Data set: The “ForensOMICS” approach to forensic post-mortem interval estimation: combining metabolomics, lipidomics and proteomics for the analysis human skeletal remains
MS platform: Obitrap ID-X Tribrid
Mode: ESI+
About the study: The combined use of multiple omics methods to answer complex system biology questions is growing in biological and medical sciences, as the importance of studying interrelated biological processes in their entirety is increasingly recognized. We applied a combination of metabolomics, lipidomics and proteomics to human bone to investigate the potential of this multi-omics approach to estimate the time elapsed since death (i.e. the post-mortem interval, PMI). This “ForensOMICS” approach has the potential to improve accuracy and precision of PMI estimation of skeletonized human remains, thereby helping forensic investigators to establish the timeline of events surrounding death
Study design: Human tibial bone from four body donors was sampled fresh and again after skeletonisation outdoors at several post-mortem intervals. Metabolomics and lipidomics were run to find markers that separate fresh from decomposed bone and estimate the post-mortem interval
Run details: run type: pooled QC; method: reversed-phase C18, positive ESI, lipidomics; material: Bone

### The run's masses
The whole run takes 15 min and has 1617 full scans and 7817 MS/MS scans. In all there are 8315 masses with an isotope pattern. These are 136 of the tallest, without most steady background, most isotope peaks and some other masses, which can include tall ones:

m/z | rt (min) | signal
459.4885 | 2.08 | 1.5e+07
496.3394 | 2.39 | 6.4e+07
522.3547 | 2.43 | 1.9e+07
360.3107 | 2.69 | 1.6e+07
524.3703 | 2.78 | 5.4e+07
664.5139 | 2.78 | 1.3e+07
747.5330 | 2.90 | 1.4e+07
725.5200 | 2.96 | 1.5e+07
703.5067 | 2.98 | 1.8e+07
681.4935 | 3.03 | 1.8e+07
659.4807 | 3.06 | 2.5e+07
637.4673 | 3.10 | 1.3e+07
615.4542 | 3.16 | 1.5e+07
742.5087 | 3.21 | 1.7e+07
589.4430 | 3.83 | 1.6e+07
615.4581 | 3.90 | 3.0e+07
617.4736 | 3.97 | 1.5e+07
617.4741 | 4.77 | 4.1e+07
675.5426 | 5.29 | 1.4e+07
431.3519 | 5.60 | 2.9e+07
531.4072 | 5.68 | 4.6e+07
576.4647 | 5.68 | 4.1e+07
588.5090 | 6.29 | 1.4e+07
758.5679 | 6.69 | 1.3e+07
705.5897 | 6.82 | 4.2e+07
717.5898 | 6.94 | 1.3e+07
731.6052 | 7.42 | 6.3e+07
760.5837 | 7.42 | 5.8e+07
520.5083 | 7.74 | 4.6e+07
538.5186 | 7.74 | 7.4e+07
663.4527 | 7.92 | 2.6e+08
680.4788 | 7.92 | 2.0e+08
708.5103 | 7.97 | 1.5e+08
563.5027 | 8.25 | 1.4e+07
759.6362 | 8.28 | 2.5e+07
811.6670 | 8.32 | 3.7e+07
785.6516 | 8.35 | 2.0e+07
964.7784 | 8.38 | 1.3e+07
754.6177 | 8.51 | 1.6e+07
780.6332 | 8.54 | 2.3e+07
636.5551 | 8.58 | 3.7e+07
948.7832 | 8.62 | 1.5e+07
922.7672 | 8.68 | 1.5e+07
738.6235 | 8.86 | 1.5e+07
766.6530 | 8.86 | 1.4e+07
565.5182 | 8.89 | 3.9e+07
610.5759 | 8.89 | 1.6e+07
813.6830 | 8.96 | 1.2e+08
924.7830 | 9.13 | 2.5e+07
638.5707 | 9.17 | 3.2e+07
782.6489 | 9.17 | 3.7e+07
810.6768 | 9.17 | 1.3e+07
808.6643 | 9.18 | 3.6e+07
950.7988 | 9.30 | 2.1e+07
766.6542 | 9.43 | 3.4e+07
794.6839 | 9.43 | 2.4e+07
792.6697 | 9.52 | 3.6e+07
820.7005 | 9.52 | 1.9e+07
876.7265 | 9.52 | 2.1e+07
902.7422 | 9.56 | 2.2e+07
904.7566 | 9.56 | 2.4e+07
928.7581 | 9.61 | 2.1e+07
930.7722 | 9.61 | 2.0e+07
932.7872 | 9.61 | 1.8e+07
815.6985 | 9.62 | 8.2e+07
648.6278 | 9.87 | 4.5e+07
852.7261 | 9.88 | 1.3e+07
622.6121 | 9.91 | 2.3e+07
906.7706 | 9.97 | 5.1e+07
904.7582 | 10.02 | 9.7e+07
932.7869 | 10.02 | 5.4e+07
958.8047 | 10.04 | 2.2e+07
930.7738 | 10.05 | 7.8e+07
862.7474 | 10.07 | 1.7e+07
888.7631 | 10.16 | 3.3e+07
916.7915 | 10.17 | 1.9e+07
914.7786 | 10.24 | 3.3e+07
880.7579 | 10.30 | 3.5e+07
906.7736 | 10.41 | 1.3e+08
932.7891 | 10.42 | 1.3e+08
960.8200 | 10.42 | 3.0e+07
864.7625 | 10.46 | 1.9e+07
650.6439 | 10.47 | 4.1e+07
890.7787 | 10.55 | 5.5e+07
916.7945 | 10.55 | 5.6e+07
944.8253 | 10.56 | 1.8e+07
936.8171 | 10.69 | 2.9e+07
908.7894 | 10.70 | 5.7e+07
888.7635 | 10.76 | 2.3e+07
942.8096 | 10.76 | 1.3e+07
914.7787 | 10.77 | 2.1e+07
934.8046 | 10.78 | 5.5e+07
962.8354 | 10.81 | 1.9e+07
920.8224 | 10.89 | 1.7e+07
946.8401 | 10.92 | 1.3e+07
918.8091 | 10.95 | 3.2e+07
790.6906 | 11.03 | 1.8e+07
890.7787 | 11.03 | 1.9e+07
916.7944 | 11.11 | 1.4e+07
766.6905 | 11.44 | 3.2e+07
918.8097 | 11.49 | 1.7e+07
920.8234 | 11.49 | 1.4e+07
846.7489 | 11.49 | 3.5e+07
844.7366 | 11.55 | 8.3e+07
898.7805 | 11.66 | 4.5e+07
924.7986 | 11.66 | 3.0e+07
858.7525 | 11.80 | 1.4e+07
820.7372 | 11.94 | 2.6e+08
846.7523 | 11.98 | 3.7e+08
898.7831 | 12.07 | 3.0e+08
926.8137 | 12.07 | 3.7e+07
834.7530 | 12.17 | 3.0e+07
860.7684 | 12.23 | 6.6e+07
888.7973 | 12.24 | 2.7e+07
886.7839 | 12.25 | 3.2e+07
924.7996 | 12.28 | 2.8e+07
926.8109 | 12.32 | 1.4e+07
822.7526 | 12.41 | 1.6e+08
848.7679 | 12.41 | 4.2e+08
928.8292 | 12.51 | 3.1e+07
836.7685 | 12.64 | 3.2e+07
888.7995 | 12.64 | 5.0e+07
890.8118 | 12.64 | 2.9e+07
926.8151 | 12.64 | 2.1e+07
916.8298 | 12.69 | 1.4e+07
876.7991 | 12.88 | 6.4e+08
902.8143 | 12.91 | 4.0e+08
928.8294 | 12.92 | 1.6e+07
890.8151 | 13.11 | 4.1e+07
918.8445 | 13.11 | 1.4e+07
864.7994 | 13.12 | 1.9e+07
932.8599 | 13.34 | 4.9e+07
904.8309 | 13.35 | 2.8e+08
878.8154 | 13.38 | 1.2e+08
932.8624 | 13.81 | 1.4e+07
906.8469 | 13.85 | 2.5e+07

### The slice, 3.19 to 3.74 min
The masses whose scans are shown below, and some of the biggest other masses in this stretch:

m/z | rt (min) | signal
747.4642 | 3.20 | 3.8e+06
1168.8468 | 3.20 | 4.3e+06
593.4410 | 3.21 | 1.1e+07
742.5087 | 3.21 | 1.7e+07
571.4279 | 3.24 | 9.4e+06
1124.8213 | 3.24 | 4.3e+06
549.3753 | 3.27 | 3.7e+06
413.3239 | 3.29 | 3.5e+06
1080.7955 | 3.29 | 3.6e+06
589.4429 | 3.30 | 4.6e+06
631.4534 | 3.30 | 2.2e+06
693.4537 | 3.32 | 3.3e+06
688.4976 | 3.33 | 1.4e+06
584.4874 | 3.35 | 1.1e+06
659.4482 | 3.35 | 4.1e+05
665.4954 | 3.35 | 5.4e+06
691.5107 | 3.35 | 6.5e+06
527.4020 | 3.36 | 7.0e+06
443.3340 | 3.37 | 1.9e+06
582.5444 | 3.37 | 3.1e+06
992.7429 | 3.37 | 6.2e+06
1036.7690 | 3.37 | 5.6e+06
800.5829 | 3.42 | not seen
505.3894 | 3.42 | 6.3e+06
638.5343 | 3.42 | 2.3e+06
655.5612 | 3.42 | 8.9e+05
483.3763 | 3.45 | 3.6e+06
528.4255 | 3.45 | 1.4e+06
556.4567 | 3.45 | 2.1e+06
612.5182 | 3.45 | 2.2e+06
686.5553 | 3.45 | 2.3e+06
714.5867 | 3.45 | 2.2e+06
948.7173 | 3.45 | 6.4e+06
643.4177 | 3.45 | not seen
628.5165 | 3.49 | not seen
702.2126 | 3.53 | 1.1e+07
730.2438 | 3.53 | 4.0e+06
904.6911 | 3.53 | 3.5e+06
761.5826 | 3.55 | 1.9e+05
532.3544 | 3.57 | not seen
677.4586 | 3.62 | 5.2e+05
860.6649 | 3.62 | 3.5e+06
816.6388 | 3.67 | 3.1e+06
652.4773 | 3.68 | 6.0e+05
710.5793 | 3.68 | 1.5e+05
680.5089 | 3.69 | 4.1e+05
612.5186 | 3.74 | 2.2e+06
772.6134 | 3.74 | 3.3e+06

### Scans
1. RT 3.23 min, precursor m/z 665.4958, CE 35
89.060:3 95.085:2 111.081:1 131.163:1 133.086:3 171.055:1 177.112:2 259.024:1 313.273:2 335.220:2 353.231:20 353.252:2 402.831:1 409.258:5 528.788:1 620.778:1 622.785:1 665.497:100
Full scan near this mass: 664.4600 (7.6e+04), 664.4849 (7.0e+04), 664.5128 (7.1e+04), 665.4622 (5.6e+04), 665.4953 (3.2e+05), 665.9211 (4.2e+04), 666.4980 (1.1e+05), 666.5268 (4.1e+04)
C37H70NaO8+; most likely C37H70O8 as [M+Na]+. No structure assigned. (p = 0.80).
Assigned peaks:
95.085 = C7H11+
111.081 = C7H11O+
313.273 = C19H37O3+
335.220 = C20H31O4+
353.231 = C20H33O5+
353.252 = C17H37O7+
665.497 = C37H70NaO8+ (precursor)

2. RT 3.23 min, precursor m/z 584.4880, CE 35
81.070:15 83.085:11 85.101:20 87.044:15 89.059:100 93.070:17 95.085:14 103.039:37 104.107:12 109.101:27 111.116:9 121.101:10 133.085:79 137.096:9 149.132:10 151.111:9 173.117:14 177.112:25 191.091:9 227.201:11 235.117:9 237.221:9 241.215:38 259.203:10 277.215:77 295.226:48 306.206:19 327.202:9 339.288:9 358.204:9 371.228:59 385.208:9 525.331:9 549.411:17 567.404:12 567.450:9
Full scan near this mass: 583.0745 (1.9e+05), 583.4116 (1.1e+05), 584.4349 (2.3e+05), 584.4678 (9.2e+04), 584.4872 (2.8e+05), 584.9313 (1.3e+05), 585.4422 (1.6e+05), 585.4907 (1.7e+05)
Best ion formula, uncertain: C34H66NO6+. (p = 0.54) The spectrum may be mixed.
Assigned peaks:
81.070 = C6H9+
83.085 = C6H11+
85.101 = C6H13+
87.044 = C4H7O2+
93.070 = C7H9+
95.085 = C7H11+
103.039 = C4H7O3+
109.101 = C8H13+
111.116 = C8H15+
121.101 = C9H13+
137.096 = C9H13O+
149.132 = C11H17+
151.111 = C10H15O+
173.117 = C9H17O3+
191.091 = C8H15O5+
227.201 = C14H27O2+
235.117 = C10H19O6+
237.221 = C16H29O+
241.215 = C15H29O2+
277.215 = C18H29O2+
295.226 = C18H31O3+
306.206 = C18H28NO3+
339.288 = C21H39O3+

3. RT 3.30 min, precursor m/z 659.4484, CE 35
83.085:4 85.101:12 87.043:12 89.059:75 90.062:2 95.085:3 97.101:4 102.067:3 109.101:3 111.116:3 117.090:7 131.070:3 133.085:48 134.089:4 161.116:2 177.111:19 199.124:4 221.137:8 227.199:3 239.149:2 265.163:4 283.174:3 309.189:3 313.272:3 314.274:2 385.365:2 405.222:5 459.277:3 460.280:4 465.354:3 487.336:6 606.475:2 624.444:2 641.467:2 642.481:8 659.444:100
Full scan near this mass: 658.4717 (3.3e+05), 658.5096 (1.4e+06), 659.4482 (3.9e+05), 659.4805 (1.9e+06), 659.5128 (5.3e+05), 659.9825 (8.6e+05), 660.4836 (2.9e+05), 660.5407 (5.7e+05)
Small ions: 97.101 C7H13+, 89.059 C4H9O2+, 87.043 C4H7O2+, 85.101 C6H13+. Formula candidates: C37H64NaO8+, score 0.36. The spectrum may be mixed.

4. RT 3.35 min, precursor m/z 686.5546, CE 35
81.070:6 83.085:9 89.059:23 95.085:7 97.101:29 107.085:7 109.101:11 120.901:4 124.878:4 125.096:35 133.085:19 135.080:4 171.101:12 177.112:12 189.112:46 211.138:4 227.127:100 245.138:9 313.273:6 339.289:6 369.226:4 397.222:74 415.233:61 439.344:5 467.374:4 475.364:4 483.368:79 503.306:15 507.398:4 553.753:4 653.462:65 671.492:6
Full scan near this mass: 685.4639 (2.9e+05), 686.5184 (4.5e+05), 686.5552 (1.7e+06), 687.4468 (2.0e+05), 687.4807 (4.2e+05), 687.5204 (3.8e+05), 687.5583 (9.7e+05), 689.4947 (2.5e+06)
C39H76NO8+; most likely C39H72O8 as [M+NH4]+. No structure assigned. This scan alone may not settle the call. (p = 0.71).
Assigned peaks:
81.070 = C6H9+
83.085 = C6H11+
95.085 = C7H11+
97.101 = C7H13+
107.085 = C8H11+
109.101 = C8H13+
125.096 = C8H13O+
135.080 = C9H11O+
171.101 = C9H15O3+
189.112 = C9H17O4+
227.127 = C12H19O4+
245.138 = C12H21O5+
313.273 = C19H37O3+
339.289 = C21H39O3+
369.226 = C20H33O6+
483.368 = C28H51O6+

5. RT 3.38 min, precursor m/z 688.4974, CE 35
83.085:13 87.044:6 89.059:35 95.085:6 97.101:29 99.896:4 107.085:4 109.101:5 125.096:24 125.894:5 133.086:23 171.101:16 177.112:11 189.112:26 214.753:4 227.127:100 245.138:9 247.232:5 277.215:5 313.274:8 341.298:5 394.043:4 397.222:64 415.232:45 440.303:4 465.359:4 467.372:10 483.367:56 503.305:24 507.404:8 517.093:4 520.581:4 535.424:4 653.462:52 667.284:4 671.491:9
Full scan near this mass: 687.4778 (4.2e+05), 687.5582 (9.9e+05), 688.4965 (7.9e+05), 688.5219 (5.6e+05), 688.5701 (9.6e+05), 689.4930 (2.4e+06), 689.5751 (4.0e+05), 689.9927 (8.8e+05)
The ion is C37H70NO10+. (p = 0.99). Likely class: Glycerolipids.
Assigned peaks:
83.085 = C6H11+
87.044 = C4H7O2+
95.085 = C7H11+
97.101 = C7H13+
107.085 = C8H11+
109.101 = C8H13+
125.096 = C8H13O+
171.101 = C9H15O3+
189.112 = C9H17O4+
227.127 = C12H19O4+
245.138 = C12H21O5+
277.215 = C18H29O2+
313.274 = C19H37O3+
415.232 = C21H35O8+
467.372 = C28H51O5+
483.367 = C28H51O6+
503.305 = C25H45NO9+•
507.404 = C31H55O5+
653.462 = C37H65O9+ (loss of H2O + NH3)

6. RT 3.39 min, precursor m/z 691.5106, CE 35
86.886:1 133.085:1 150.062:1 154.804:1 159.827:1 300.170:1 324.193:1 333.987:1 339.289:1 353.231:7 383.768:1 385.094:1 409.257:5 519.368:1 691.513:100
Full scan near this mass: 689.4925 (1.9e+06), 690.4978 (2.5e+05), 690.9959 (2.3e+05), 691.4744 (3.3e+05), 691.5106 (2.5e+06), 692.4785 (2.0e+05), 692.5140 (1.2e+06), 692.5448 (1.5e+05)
C39H72NaO8+; most likely C39H72O8 as [M+Na]+. No structure assigned. (p = 0.91).
Assigned peaks:
339.289 = C21H39O3+
353.231 = C20H33O5+
409.257 = C23H37O6+
691.513 = C39H72NaO8+ (precursor)

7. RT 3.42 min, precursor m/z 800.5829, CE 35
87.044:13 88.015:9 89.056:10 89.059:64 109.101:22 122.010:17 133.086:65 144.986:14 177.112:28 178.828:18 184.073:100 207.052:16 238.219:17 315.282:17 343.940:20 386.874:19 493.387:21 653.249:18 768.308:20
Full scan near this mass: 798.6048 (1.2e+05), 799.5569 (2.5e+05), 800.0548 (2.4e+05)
Small ions: 133.086 C6H13O3+, 109.101 C8H13+, 89.059 C4H9O2+, 87.044 C4H7O2+.

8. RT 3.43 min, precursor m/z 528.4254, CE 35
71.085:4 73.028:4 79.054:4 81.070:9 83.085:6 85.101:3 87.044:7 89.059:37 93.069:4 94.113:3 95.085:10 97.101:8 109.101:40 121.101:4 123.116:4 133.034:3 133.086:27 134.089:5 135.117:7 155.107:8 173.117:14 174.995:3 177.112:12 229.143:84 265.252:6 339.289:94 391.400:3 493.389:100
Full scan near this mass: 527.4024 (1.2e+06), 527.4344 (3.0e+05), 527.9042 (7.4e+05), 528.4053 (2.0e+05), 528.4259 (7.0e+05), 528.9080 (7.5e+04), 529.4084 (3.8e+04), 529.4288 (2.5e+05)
C30H58NO6+; most likely C30H54O6 as [M+NH4]+. No structure assigned. (p = 0.97).
Assigned peaks:
79.054 = C6H7+
81.070 = C6H9+
83.085 = C6H11+
87.044 = C4H7O2+
95.085 = C7H11+
97.101 = C7H13+
109.101 = C8H13+
123.116 = C9H15+
135.117 = C10H15+
155.107 = C9H15O2+
173.117 = C9H17O3+
229.143 = C12H21O4+
265.252 = C18H33O+
339.289 = C21H39O3+
493.389 = C30H53O5+ (loss of H2O + NH3)

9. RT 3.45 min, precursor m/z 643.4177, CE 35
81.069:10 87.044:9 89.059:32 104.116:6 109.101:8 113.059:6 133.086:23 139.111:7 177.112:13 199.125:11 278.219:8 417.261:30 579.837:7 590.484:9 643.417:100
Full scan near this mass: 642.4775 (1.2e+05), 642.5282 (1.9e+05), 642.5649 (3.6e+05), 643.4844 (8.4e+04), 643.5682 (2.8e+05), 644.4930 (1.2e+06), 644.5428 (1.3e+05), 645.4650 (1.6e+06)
Small ions: 139.111 C9H15O+, 133.086 C6H13O3+, 113.059 C6H9O2+, 109.101 C8H13+, 89.059 C4H9O2+, 87.044 C4H7O2+, 81.069 C6H9+.

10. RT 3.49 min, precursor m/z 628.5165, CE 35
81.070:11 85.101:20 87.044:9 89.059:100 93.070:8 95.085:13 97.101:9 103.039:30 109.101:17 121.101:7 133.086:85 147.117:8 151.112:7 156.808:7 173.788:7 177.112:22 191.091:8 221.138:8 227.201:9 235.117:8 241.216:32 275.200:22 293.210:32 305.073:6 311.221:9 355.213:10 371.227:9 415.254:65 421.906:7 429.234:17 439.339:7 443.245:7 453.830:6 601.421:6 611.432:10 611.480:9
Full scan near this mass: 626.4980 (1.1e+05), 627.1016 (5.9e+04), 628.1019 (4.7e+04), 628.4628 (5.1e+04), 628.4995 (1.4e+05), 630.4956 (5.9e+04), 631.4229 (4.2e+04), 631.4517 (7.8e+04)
Small ions: 151.112 C10H15O+, 147.117 C11H15+, 133.086 C6H13O3+, 121.101 C9H13+, 109.101 C8H13+, 103.039 C4H7O3+, 97.101 C7H13+, 95.085 C7H11+, 93.070 C7H9+, 89.059 C4H9O2+, 87.044 C4H7O2+, 85.101 C6H13+, 81.070 C6H9+.

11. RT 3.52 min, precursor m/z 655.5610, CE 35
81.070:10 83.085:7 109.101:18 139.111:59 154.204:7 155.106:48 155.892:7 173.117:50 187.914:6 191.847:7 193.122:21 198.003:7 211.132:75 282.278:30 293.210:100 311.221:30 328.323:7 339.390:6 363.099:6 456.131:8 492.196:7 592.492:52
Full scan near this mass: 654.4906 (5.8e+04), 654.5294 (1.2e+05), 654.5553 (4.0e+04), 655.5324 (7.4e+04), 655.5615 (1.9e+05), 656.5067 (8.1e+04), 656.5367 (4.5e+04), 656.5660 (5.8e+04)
Formula candidates: C38H75N2O6+, score 0.58. Under C38H75N2O6+: assigned ions: 592.492 C36H66NO5+, 311.221 C18H31O4+, 293.210 C18H29O3+, 282.278 C18H36NO+, 211.132 C12H19O3+, 193.122 C12H17O2+, 173.117 C9H17O3+, 155.106 C9H15O2+, 139.111 C9H15O+, 109.101 C8H13+, 83.085 C6H11+, 81.070 C6H9+.

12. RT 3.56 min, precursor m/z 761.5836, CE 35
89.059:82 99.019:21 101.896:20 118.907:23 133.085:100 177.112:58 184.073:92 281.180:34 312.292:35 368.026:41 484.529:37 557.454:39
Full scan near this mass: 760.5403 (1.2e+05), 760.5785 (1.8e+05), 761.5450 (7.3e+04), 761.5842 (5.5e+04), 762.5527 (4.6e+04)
Small ions: 133.085 C6H13O3+, 89.059 C4H9O2+. The spectrum may be mixed.

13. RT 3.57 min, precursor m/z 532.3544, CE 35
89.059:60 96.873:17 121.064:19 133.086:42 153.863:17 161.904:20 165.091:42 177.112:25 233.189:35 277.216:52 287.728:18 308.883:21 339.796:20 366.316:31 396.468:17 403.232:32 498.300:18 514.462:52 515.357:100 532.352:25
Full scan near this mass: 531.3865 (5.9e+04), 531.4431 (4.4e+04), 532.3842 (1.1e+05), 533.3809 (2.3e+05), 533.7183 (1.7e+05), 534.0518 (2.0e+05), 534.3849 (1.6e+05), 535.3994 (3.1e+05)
Small ions: 165.091 C10H13O2+, 133.086 C6H13O3+, 121.064 C8H9O+, 89.059 C4H9O2+.

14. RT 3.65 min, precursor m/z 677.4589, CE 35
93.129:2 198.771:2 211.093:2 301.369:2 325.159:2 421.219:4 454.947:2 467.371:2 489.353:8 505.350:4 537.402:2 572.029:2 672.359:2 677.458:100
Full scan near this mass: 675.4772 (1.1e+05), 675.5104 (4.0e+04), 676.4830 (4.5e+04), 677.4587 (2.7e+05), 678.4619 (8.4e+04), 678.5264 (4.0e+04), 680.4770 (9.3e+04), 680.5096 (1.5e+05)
Best ion formula, uncertain: C37H66NaO9+.
Assigned peaks:
211.093 = C9H16NaO4+
421.219 = C21H34NaO7+
467.371 = C28H51O5+
489.353 = C28H50NaO5+
677.458 = C37H66NaO9+ (precursor)

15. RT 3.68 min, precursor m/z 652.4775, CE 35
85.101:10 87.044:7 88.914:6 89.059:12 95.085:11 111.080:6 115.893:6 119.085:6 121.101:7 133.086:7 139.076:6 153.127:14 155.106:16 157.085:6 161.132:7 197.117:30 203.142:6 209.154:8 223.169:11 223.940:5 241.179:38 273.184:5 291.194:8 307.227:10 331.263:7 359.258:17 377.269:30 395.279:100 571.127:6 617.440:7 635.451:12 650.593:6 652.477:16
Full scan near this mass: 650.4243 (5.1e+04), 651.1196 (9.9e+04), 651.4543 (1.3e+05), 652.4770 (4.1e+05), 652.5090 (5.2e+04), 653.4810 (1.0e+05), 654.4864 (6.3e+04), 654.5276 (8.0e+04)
Losses from the precursor: NH3 to 635.451. Formula candidates: C37H66NO8+, score 0.90. Under C37H66NO8+: peaks explained: 635.451 C37H63O8+, 617.440 C37H61O7+, 395.279 C23H39O5+, 359.258 C23H35O3+, 331.263 C22H35O2+, 307.227 C19H31O3+, 291.194 C18H27O3+, 273.184 C18H25O2+, 241.179 C14H25O3+, 223.169 C14H23O2+, 209.154 C13H21O2+, 203.142 C14H19O+, 197.117 C11H17O3+, 161.132 C12H17+, 157.085 C8H13O3+, 155.106 C9H15O2+, 153.127 C10H17O+, 139.076 C8H11O2+, 121.101 C9H13+, 119.085 C9H11+, 111.080 C7H11O+, 95.085 C7H11+, 87.044 C4H7O2+, 85.101 C6H13+.

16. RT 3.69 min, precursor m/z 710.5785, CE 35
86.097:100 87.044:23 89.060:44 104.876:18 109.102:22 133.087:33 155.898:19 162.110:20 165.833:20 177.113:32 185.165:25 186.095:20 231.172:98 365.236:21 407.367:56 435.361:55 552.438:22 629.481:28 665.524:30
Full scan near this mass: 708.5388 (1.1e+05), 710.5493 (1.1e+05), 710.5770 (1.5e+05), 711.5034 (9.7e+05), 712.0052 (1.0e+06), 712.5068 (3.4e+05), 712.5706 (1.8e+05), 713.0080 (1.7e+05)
Small ions: 89.060 C4H9O2+, 87.044 C4H7O2+, 86.097 C5H12N+.

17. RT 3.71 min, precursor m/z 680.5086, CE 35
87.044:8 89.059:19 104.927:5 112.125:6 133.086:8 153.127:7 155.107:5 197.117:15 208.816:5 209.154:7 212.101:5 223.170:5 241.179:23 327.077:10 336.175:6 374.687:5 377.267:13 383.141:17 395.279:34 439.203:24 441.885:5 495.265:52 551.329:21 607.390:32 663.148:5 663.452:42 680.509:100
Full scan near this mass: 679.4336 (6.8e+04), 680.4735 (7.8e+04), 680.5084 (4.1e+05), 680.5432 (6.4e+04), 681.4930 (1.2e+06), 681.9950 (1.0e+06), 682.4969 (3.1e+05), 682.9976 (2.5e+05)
Small ions: 155.107 C9H15O2+, 153.127 C10H17O+, 133.086 C6H13O3+, 89.059 C4H9O2+, 87.044 C4H7O2+.

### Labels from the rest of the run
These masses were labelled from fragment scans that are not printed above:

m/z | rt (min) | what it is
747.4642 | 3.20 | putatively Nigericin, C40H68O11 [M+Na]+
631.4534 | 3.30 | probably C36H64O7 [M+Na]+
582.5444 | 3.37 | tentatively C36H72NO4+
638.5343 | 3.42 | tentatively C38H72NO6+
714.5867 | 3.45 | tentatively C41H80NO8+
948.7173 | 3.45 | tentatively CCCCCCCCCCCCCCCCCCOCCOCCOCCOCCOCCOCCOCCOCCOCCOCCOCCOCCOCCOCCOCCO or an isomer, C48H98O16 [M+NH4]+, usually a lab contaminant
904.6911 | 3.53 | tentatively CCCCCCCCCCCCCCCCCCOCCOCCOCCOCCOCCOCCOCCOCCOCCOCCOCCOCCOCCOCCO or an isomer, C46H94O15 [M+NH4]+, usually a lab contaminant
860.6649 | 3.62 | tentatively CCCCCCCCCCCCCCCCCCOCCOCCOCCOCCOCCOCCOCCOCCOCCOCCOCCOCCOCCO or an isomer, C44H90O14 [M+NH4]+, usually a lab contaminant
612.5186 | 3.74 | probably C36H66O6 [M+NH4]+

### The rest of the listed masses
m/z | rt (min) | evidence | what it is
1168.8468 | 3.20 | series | probably a PEG-type polymer or detergent, one of a series with steps of C2H4O
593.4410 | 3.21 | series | probably a PEG-type polymer or detergent, one of a series with steps of C2H4O
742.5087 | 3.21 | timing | probably [M+NH4]+ of the molecule that gives 747.4642 (putatively Nigericin)
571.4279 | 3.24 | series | probably a PEG-type polymer or detergent, one of a series with steps of C2H4O
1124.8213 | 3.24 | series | probably a PEG-type polymer or detergent, one of a series with steps of C2H4O
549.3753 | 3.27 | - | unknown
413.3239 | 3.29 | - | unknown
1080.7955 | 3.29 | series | probably a PEG-type polymer or detergent, one of a series with steps of C2H4O
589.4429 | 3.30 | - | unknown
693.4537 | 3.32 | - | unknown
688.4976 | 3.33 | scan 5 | C37H70NO10+
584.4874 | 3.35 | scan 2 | tentatively C34H66NO6+ (the spectrum may be mixed)
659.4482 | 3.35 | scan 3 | unknown
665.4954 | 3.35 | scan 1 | probably C37H70O8 [M+Na]+
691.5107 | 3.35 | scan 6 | probably C39H72O8 [M+Na]+
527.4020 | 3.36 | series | probably a PEG-type polymer or detergent, one of a series with steps of C2H4O
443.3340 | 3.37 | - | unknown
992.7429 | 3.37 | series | probably a PEG-type polymer or detergent, one of a series with steps of C2H4O
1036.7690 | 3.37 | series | probably a PEG-type polymer or detergent, one of a series with steps of C2H4O
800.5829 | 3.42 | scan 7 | unknown
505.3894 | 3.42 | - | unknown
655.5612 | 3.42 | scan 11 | unknown
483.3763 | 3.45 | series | probably a PEG-type polymer or detergent, one of a series with steps of C2H4O
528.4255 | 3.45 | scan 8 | probably C30H54O6 [M+NH4]+
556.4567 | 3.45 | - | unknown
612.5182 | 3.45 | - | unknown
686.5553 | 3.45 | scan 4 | probably C39H72O8 [M+NH4]+
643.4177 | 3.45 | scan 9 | unknown
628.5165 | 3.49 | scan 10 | unknown
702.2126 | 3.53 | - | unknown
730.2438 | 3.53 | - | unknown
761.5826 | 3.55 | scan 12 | unknown
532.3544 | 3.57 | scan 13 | unknown
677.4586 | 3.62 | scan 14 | tentatively C37H66NaO9+
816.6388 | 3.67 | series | probably a PEG-type polymer or detergent, one of a series with steps of C2H4O
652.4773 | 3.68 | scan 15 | unknown
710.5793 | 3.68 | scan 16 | unknown
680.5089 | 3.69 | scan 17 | unknown
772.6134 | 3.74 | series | probably a PEG-type polymer or detergent, one of a series with steps of C2H4O

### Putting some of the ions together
- At 3.20 min, 2 masses probably come from one molecule, putatively Nigericin (C40H68O11): 747.4642 [M+Na]+ and 742.5087 [M+NH4]+.